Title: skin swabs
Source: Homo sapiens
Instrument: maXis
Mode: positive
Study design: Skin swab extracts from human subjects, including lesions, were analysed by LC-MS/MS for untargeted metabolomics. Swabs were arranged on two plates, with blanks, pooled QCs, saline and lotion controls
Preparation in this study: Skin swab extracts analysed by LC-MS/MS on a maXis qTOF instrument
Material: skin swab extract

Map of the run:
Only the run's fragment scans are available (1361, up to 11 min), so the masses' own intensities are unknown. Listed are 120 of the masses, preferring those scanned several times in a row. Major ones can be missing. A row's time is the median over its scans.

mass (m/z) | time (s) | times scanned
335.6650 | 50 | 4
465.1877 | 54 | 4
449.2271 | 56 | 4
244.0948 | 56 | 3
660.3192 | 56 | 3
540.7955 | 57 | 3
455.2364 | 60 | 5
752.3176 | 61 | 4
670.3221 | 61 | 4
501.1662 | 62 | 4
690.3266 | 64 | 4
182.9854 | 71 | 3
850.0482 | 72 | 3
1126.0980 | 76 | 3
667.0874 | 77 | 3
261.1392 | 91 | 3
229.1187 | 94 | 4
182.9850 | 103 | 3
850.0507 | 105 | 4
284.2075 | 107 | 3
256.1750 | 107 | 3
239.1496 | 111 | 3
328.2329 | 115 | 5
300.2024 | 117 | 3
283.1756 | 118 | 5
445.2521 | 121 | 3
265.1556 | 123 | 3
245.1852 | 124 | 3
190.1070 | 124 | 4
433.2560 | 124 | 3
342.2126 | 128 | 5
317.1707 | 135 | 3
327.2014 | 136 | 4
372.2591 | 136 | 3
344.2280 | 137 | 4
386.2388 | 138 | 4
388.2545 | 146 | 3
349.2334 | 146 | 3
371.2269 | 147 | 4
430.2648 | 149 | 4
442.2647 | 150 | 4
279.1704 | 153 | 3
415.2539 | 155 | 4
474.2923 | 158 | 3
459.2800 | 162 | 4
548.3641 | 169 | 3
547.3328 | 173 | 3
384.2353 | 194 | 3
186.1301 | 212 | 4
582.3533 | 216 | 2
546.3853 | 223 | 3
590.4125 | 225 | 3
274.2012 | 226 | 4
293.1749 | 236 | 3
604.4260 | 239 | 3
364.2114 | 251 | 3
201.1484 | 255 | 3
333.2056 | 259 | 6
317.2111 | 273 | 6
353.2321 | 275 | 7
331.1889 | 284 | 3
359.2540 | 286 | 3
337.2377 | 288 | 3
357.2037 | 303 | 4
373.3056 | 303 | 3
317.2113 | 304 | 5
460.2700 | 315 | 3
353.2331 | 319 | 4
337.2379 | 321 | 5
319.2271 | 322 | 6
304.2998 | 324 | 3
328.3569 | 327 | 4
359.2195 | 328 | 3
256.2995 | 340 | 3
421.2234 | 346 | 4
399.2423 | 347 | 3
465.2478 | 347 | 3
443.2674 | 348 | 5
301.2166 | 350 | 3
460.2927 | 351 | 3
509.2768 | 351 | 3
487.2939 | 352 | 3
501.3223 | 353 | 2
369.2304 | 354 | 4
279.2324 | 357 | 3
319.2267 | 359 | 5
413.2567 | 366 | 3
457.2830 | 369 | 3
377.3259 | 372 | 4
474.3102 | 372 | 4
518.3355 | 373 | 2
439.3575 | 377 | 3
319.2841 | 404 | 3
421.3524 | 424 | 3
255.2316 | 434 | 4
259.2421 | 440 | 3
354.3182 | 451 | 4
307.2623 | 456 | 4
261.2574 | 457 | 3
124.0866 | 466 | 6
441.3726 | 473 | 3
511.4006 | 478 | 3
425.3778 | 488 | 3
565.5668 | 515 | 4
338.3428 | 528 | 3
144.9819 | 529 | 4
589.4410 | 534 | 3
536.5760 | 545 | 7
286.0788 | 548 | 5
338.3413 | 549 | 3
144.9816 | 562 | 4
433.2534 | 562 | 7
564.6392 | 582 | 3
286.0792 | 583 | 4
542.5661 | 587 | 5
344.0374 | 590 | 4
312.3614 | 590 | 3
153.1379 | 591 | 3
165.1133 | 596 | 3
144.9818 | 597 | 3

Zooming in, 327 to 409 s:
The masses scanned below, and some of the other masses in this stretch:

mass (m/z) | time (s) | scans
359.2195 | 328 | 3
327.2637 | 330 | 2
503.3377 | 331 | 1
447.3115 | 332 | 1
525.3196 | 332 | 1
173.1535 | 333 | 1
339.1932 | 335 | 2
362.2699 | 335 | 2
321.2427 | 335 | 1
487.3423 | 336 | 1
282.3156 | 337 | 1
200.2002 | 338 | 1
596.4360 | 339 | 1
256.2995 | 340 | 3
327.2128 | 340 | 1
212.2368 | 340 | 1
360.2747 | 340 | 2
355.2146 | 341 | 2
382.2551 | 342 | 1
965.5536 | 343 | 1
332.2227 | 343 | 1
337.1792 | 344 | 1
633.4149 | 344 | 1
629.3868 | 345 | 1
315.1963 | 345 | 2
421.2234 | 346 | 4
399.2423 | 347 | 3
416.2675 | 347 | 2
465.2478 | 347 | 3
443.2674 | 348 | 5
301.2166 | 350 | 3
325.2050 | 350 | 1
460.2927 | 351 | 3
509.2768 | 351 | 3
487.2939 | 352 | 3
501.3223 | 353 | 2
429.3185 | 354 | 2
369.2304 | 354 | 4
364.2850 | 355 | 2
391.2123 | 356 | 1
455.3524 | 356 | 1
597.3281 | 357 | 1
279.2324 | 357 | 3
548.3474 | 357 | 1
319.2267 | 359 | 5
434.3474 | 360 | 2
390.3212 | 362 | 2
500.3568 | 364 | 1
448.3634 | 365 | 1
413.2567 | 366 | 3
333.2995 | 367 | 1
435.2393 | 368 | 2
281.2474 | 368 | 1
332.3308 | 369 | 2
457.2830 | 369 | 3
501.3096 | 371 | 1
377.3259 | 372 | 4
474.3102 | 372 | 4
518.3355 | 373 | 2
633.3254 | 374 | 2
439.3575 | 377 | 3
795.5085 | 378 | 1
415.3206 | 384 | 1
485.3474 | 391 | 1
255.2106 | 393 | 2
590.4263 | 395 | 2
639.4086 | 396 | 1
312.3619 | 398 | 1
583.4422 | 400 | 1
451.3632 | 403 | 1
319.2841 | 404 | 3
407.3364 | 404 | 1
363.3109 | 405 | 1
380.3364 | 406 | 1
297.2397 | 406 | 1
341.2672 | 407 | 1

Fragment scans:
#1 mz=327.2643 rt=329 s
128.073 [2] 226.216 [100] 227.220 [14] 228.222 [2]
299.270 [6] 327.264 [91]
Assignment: Likely formula C18H34N2O3 ([M+H]+, ion C18H35N2O3+).
Assigned peaks:
226.216 C14H28NO+
299.270 C17H35N2O2+ (CO lost)
327.264 C18H35N2O3+ (precursor)

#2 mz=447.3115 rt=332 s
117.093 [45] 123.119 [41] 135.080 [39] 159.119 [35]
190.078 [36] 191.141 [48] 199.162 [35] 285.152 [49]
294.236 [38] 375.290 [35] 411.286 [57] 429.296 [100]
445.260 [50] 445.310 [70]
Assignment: Best ion formula, uncertain: C27H43O5+. Much of the strong signal is not assigned to this ion.

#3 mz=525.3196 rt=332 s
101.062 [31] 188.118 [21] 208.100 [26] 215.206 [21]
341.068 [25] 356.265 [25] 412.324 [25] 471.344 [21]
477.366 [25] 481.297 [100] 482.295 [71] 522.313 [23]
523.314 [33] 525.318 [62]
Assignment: Best ion formula, uncertain: C30H46NaO6+. This ion alone may not settle the call.

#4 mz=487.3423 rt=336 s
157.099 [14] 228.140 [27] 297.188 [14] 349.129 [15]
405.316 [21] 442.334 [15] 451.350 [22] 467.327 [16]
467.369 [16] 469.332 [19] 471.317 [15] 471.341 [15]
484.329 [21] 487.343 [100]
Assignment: Best ion formula, uncertain: C30H47O5+.

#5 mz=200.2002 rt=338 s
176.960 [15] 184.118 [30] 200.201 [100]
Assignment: Best ion formula, uncertain: C12H26NO+. A better scan would help confirm this.

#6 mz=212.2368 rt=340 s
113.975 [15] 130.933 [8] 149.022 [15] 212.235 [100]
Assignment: Best ion formula, uncertain: C14H30N+. Possibly formed in the source.

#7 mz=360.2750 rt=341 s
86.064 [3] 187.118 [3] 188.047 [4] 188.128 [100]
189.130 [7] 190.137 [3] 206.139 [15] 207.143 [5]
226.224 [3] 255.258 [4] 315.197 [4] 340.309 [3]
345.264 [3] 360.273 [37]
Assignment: Tentative formulas, best first: C19H38NO5+ 0.49. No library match.

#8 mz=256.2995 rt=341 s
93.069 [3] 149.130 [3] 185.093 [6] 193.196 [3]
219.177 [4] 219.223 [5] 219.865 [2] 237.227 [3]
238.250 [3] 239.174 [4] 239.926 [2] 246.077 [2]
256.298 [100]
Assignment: Best ion formula, uncertain: C17H38N+. A better scan would help confirm this.

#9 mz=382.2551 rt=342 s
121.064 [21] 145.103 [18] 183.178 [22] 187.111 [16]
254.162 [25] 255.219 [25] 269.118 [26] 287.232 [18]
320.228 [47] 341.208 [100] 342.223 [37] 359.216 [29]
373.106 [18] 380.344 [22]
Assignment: Ion formula C19H37NNaO5+; adduct and structure open. This ion alone may not settle the call.

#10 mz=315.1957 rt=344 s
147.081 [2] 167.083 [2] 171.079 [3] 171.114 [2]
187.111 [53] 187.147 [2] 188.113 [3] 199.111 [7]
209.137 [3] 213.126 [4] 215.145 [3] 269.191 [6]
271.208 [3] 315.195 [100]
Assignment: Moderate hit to 1,4a-dimethyl-9-oxo-7-propan-2-yl-3,4,10,10a-tetrahydro-2H-phenanthrene-1-carboxylic acid, CC(C)c1ccc2c(c1)C(=O)CC1C(C)(C(=O)O)CCCC21C; C20H26O3 as [M+H]+. The formula is firmer than the structure. Compound class: Prenol lipids.
Assigned peaks:
147.081 C10H11O+
171.079 C12H11O+
187.111 C13H15O+
199.111 C14H15O+
213.126 C15H17O+
269.191 C19H25O+ (CH2O2 lost)
315.195 C20H27O3+ (precursor)

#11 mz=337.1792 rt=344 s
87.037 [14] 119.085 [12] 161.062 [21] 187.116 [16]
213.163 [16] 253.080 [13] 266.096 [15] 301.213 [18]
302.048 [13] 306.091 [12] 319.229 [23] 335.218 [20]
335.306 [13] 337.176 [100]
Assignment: Comes out with scan 10, and together they fit one molecule, C20H26O3, as [M+H]+ there and [M+Na]+ here. The ion is then C20H26NaO3+.

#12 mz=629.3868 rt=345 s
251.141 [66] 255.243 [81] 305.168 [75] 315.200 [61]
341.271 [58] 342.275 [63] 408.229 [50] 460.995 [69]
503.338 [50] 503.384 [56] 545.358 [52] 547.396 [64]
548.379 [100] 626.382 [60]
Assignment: Appears at about the same time as scan 10, and the two masses fit one molecule, C20H26O3, as [M+H]+ there and [2M+H]+ here. That would make the ion C40H53O6+.

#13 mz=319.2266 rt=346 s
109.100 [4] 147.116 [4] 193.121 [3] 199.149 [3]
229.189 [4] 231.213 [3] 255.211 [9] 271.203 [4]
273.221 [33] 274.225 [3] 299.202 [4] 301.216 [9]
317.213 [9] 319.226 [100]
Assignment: Ion formula C20H31O3+; adduct and structure open.
Assigned peaks:
109.100 C8H13+
147.116 C11H15+
193.121 C12H17O2+
199.149 C15H19+
231.213 C17H27+ (C3H4O3 lost)
255.211 C19H27+ (CH2O2 + H2O lost)
271.203 C19H27O+ (CH4O2 lost)
273.221 C19H29O+ (CH2O2 lost)
301.216 C20H29O2+ (H2O lost)
319.226 C20H31O3+ (precursor)

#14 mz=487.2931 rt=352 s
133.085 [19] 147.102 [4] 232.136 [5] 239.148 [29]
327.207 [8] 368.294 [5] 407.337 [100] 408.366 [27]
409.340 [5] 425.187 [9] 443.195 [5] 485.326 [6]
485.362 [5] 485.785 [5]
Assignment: Likely C12-alkyl-5-ethoxy-sulfate, CCCCCCCCCCCCOCCOCCOCCOCCOCCOS(=O)(=O)O or a close isomer (C22H46O9S, [M+H]+). Class: Organic sulfuric acids and derivatives. A better scan would help confirm this.
Assigned peaks:
133.085 C6H13O3+
147.102 C7H15O3+
407.337 C22H47O6+ (SO3 lost)

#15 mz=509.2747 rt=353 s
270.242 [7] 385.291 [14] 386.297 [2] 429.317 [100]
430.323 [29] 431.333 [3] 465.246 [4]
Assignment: Elutes with scan 14, and the two masses fit one molecule, C22H46O9S, as [M+H]+ there and [M+Na]+ here. That would make the ion C22H46NaO9S+.
Structure candidates for C22H46O9S [M+Na]+, most likely first:
C12-alkyl-5-ethoxy-sulfate, CCCCCCCCCCCCOCCOCCOCCOCCOCCOS(=O)(=O)O: 0.43
other: 0.57
Assigned peaks:
385.291 C20H42NaO5+
429.317 C22H46NaO6+ (SO3 lost)

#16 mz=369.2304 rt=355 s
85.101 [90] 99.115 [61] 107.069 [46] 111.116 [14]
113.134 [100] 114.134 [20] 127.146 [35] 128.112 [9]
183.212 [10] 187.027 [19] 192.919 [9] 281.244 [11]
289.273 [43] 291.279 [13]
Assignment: Likely formula C17H36O6S ([M+H]+, ion C17H37O6S+). Class: Organic sulfuric acids and derivatives.
Structure candidates for C17H36O6S [M+H]+, most likely first:
2-(2-tridecoxyethoxy)ethyl hydrogen sulfate, CCCCCCCCCCCCCOCCOCCOS(=O)(=O)O: 0.27
2-(2-tridecan-2-yloxyethoxy)ethyl hydrogen sulfate, CCCCCCCCCCCC(C)OCCOCCOS(=O)(=O)O: 0.07
other: 0.66
Assigned peaks:
85.101 C6H13+
99.115 C7H15+
107.069 C4H11O3+
111.116 C8H15+
113.134 C8H17+
183.212 C13H27+
187.027 C4H11O6S+
289.273 C17H37O3+ (SO3 lost)

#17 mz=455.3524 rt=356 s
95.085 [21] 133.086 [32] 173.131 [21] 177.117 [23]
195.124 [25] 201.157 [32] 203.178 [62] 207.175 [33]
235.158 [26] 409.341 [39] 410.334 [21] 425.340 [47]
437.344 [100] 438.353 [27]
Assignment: Ion formula C30H47O3+; adduct and structure open.
Assigned peaks:
95.085 C7H11+
173.131 C13H17+
203.178 C15H23+
207.175 C14H23O+
409.341 C29H45O+ (CH2O2 lost)
425.340 C29H45O2+ (CH2O lost)
437.344 C30H45O2+ (H2O lost)

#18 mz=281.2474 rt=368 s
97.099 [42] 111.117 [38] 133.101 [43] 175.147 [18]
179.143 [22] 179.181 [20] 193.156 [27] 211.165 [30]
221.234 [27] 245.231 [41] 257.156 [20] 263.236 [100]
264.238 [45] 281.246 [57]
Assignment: Ion formula C18H33O2+; adduct and structure open.
Assigned peaks:
97.099 C7H13+
111.117 C8H15+
133.101 C10H13+
179.143 C12H19O+
179.181 C13H23+
263.236 C18H31O+ (H2O lost)
281.246 C18H33O2+ (precursor)

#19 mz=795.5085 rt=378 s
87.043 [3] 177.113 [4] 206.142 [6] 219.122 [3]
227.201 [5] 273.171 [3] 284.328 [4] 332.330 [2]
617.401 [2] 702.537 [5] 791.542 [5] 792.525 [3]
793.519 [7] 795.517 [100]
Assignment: Low-mass fragments fit 87.043 C4H7O2+. No confident formula. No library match.

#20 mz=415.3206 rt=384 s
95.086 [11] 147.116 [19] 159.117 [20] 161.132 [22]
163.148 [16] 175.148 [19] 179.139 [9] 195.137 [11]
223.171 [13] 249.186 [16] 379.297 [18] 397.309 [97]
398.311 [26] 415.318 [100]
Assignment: Best ion formula, uncertain: C27H43O3+.
Assigned peaks:
95.086 C7H11+
147.116 C11H15+
159.117 C12H15+
161.132 C12H17+
163.148 C12H19+
175.148 C13H19+
195.137 C12H19O2+
223.171 C14H23O2+
249.186 C16H25O2+
379.297 C27H39O+ (2 H2O lost)
397.309 C27H41O2+ (H2O lost)
415.318 C27H43O3+ (precursor)

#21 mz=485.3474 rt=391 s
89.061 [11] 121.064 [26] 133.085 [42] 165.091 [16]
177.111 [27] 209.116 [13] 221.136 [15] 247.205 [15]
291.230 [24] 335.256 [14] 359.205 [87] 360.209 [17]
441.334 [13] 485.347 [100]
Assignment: Likely formula C27H48O7 ([M+H]+, ion C27H49O7+). Class: Benzene and substituted derivatives.
Structure candidates for C27H48O7 [M+H]+, most likely first:
CCCCCCC(C)(C)c1ccc(OCCOCCOCCOCCOCCOCCO)cc1: 0.26
CCCCCCCCCc1ccc(OCCOCCOCCOCCOCCOCCO)cc1: 0.05
other: 0.69
Assigned peaks:
121.064 C8H9O+
165.091 C10H13O2+
209.116 C12H17O3+
247.205 C17H27O+
291.230 C19H31O2+
335.256 C21H35O3+
359.205 C18H31O7+
485.347 C27H49O7+ (precursor)

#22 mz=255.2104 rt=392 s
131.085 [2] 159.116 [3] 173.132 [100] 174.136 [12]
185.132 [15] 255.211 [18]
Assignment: Ion formula C19H27+; adduct and structure open.
Assigned peaks:
173.132 C13H17+ (C6H10 lost)
185.132 C14H17+ (C5H10 lost)
255.211 C19H27+ (precursor)

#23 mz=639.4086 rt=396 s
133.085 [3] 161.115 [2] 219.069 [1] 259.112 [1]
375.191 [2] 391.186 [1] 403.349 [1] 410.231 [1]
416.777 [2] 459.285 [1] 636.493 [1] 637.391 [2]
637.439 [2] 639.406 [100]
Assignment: Best ion formula, uncertain: C33H60NaO10+. This ion alone may not settle the call.

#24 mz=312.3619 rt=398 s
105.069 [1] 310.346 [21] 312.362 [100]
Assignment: Best ion formula, uncertain: C21H46N+. A better scan would help confirm this.

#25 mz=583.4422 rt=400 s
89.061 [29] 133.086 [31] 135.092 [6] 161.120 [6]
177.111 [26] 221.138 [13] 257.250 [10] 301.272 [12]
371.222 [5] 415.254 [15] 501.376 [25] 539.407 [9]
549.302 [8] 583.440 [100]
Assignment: [M+H]+ of C30H62O10; a weak lead is Polidocanol, CCCCCCCCCCCCOCCOCCOCCOCCOCCOCCOCCOCCOCCO or something close to it. Class: Organooxygen compounds.
Assigned peaks:
89.061 C4H9O2+
133.086 C6H13O3+
177.111 C8H17O4+
221.138 C10H21O5+
257.250 C16H33O2+
301.272 C18H37O3+
415.254 C18H39O10+
501.376 C28H53O7+
583.440 C30H63O10+ (precursor)

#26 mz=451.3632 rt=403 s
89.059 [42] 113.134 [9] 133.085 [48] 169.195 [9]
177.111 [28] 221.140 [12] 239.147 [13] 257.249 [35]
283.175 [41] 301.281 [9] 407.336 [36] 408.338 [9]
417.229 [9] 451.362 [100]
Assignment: Likely formula C24H50O7 ([M+H]+, ion C24H51O7+). Class: Organooxygen compounds.
Structure candidates for C24H50O7 [M+H]+, most likely first:
Hexaethylene glycol monododecyl ether, CCCCCCCCCCCCOCCOCCOCCOCCOCCOCCO: 0.46
other: 0.54
Assigned peaks:
113.134 C8H17+
169.195 C12H25+
239.147 C10H23O6+
257.249 C16H33O2+
283.175 C12H27O7+
407.336 C22H47O6+ (C2H4O lost)
451.362 C24H51O7+ (precursor)

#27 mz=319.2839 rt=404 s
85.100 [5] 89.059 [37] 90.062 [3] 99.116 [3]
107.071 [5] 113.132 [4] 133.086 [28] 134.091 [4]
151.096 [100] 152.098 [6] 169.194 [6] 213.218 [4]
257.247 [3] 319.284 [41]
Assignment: Level 2: Triethylene Glycol Monododecyl Ether | C18H38O4 | [M+H]+ | CCCCCCCCCCCCOCCOCCOCCO Chain, branch and double-bond positions are not determined.
Assigned peaks:
85.100 C6H13+
99.116 C7H15+
107.071 C4H11O3+
113.132 C8H17+
151.096 C6H15O4+
319.284 C18H39O4+ (precursor)

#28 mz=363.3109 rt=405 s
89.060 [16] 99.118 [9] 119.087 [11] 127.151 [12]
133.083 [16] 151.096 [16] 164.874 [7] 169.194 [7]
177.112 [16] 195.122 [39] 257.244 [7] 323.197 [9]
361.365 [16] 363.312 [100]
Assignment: Best ion formula, uncertain: C20H43O5+. Class: Organooxygen compounds. Possibly formed in the source.
Assigned peaks:
99.118 C7H15+
119.087 C9H11+
151.096 C6H15O4+
169.194 C12H25+
195.122 C8H19O5+
363.312 C20H43O5+ (precursor)

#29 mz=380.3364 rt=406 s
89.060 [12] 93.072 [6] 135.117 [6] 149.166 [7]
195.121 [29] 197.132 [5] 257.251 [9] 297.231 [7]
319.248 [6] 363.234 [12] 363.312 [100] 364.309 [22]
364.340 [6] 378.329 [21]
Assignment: Best ion formula, uncertain: C20H46NO5+.
Assigned peaks:
93.072 C7H9+
135.117 C10H15+
195.121 C8H19O5+
363.312 C20H43O5+ (NH3 lost)
364.309 C19H42NO5+ (CH4 lost)

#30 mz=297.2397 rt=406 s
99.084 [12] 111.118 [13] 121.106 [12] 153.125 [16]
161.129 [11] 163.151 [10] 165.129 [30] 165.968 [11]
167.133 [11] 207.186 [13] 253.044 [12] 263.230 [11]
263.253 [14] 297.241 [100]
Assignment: Best ion formula, uncertain: C16H34NaO3+. This ion alone may not settle the call.

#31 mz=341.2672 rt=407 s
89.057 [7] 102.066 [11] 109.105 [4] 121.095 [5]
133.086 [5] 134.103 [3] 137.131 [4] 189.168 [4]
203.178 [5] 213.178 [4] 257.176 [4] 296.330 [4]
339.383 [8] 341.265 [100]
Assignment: Elutes with scan 27, and the two masses fit one molecule, C18H38O4, as [M+H]+ there and [M+Na]+ here. So this ion is probably C18H38NaO4+.

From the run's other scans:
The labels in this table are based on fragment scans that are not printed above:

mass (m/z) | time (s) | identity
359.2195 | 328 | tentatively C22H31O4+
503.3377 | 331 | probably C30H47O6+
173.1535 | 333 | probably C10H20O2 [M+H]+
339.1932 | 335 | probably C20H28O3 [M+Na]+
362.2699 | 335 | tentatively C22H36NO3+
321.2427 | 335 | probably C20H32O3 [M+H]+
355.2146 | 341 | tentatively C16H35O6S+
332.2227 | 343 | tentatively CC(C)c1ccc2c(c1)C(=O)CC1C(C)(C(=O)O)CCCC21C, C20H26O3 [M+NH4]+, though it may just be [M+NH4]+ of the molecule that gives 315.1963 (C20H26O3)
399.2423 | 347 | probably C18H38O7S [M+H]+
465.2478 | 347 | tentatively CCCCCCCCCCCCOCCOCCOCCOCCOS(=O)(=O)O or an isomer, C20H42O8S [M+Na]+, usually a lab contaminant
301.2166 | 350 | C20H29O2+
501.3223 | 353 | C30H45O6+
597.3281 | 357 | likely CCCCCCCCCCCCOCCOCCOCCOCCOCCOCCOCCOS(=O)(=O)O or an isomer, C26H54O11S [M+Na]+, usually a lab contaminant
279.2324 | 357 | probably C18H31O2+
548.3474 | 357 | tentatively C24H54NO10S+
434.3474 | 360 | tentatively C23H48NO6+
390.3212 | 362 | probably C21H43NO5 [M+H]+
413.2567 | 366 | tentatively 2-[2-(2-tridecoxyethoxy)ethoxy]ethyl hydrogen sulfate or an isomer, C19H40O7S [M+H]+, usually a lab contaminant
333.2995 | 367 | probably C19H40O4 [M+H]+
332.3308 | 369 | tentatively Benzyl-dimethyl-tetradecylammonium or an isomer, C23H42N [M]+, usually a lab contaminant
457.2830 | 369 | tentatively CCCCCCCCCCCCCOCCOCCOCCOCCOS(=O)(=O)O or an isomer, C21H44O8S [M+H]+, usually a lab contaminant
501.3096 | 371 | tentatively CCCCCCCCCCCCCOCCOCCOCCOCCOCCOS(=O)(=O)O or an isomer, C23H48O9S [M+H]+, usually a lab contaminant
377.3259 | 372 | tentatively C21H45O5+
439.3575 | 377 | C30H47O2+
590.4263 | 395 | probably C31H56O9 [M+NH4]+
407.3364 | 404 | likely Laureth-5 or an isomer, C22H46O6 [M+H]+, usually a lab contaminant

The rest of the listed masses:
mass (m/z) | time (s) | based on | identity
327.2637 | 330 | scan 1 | probably C18H34N2O3 [M+H]+
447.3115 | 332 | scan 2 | tentatively C27H43O5+ (the spectrum may be mixed)
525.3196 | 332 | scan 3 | tentatively C30H46NaO6+
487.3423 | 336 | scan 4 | tentatively C30H47O5+
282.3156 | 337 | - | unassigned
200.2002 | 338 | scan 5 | tentatively C12H26NO+
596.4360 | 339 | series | likely an ethoxylated polymer, one of a series 44.026 Da apart in neutral mass
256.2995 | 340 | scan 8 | tentatively C17H38N+
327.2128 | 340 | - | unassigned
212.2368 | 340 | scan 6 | tentatively C14H30N+
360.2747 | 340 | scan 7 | unassigned
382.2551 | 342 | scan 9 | probably C19H37NNaO5+
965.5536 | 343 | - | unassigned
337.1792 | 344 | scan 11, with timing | probably [M+Na]+ of the molecule that gives 315.1963 (C20H26O3)
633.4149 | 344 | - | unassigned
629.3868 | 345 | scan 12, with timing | probably [2M+H]+ of the molecule that gives 315.1963 (C20H26O3)
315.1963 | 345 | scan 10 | tentatively 1,4a-dimethyl-9-oxo-7-propan-2-yl-3,4,10,10a-tetrahydro-2H-phenanthrene-1-carboxylic acid or an isomer, C20H26O3 [M+H]+
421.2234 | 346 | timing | probably [M+Na]+ of the molecule that gives 399.2423 (C18H38O7S)
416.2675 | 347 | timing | probably [M+NH4]+ of the molecule that gives 399.2423 (C18H38O7S)
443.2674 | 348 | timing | probably [M+H]+ of the molecule that gives 465.2478 (tentatively CCCCCCCCCCCCOCCOCCOCCOCCOS(=O)(=O)O or an isomer), usually a lab contaminant
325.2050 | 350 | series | likely an ethoxylated polymer, one of a series 44.026 Da apart in neutral mass
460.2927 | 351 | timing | probably [M+NH4]+ of the molecule that gives 465.2478 (tentatively CCCCCCCCCCCCOCCOCCOCCOCCOS(=O)(=O)O or an isomer), usually a lab contaminant
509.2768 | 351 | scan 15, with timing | probably [M+Na]+ of the molecule that gives 487.2939 (likely C12-alkyl-5-ethoxy-sulfate or an isomer), usually a lab contaminant
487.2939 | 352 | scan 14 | likely C12-alkyl-5-ethoxy-sulfate or an isomer, C22H46O9S [M+H]+, usually a lab contaminant
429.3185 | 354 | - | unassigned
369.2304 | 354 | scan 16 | probably C17H36O6S [M+H]+, in a PEG-type series, so probably a contaminant
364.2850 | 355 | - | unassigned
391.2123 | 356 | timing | probably [M+Na]+ of the molecule that gives 369.2304 (C17H36O6S), in a PEG-type series, so probably a contaminant
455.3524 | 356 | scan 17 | C30H47O3+
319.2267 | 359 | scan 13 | C20H31O3+
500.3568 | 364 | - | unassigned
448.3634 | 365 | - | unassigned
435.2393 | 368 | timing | probably [M+Na]+ of the molecule that gives 413.2567 (C19H40O7S), usually a lab contaminant
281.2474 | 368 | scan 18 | C18H33O2+
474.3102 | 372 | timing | probably [M+NH4]+ of the molecule that gives 457.2830 (tentatively CCCCCCCCCCCCCOCCOCCOCCOCCOS(=O)(=O)O or an isomer), usually a lab contaminant
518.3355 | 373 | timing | probably [M+NH4]+ of the molecule that gives 501.3096 (tentatively CCCCCCCCCCCCCOCCOCCOCCOCCOCCOS(=O)(=O)O or an isomer), usually a lab contaminant
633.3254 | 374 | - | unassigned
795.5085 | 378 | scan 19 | unassigned
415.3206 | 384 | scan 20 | tentatively C27H43O3+
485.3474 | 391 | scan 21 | probably C27H48O7 [M+H]+
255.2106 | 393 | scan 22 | C19H27+
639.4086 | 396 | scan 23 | tentatively C33H60NaO10+
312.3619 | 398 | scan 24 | tentatively C21H46N+
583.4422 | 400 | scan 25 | tentatively Polidocanol or an isomer, C30H62O10 [M+H]+, usually a lab contaminant
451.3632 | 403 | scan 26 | probably C24H50O7 [M+H]+
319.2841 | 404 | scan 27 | putatively Triethylene Glycol Monododecyl Ether or an isomer, C18H38O4 [M+H]+, usually a lab contaminant
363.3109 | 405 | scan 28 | tentatively C20H43O5+
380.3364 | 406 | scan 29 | tentatively C20H46NO5+
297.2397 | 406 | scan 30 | tentatively C16H34NaO3+
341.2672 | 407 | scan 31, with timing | probably [M+Na]+ of the molecule that gives 319.2841 (putatively Triethylene Glycol Monododecyl Ether or an isomer), usually a lab contaminant

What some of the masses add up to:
- At 345 s, 3 masses probably come from one molecule, tentatively 1,4a-dimethyl-9-oxo-7-propan-2-yl-3,4,10,10a-tetrahydro-2H-phenanthrene-1-carboxylic acid or an isomer (C20H26O3): 315.1963 [M+H]+, 337.1792 [M+Na]+ and 629.3868 [2M+H]+.
- At 347 s, 3 masses probably come from one molecule, C18H38O7S: 399.2423 [M+H]+, 421.2234 [M+Na]+ and 416.2675 [M+NH4]+.
- At 347 s, 3 masses probably come from one molecule, tentatively CCCCCCCCCCCCOCCOCCOCCOCCOS(=O)(=O)O or an isomer (C20H42O8S), usually a lab contaminant: 465.2478 [M+Na]+, 443.2674 [M+H]+ and 460.2927 [M+NH4]+.
- At 352 s, 2 masses probably come from one molecule, likely C12-alkyl-5-ethoxy-sulfate or an isomer (C22H46O9S), usually a lab contaminant: 487.2939 [M+H]+ and 509.2768 [M+Na]+.
- At 354 s, 2 masses probably come from one molecule, C17H36O6S, in a PEG-type series, so probably a contaminant: 369.2304 [M+H]+ and 391.2123 [M+Na]+.
- At 366 s, 2 masses probably come from one molecule, tentatively 2-[2-(2-tridecoxyethoxy)ethoxy]ethyl hydrogen sulfate or an isomer (C19H40O7S), usually a lab contaminant: 413.2567 [M+H]+ and 435.2393 [M+Na]+.
- At 369 s, 2 masses probably come from one molecule, tentatively CCCCCCCCCCCCCOCCOCCOCCOCCOS(=O)(=O)O or an isomer (C21H44O8S), usually a lab contaminant: 457.2830 [M+H]+ and 474.3102 [M+NH4]+.
- At 371 s, 2 masses probably come from one molecule, tentatively CCCCCCCCCCCCCOCCOCCOCCOCCOCCOS(=O)(=O)O or an isomer (C23H48O9S), usually a lab contaminant: 501.3096 [M+H]+ and 518.3355 [M+NH4]+.
- At 404 s, 2 masses probably come from one molecule, putatively Triethylene Glycol Monododecyl Ether or an isomer (C18H38O4), usually a lab contaminant: 319.2841 [M+H]+ and 341.2672 [M+Na]+.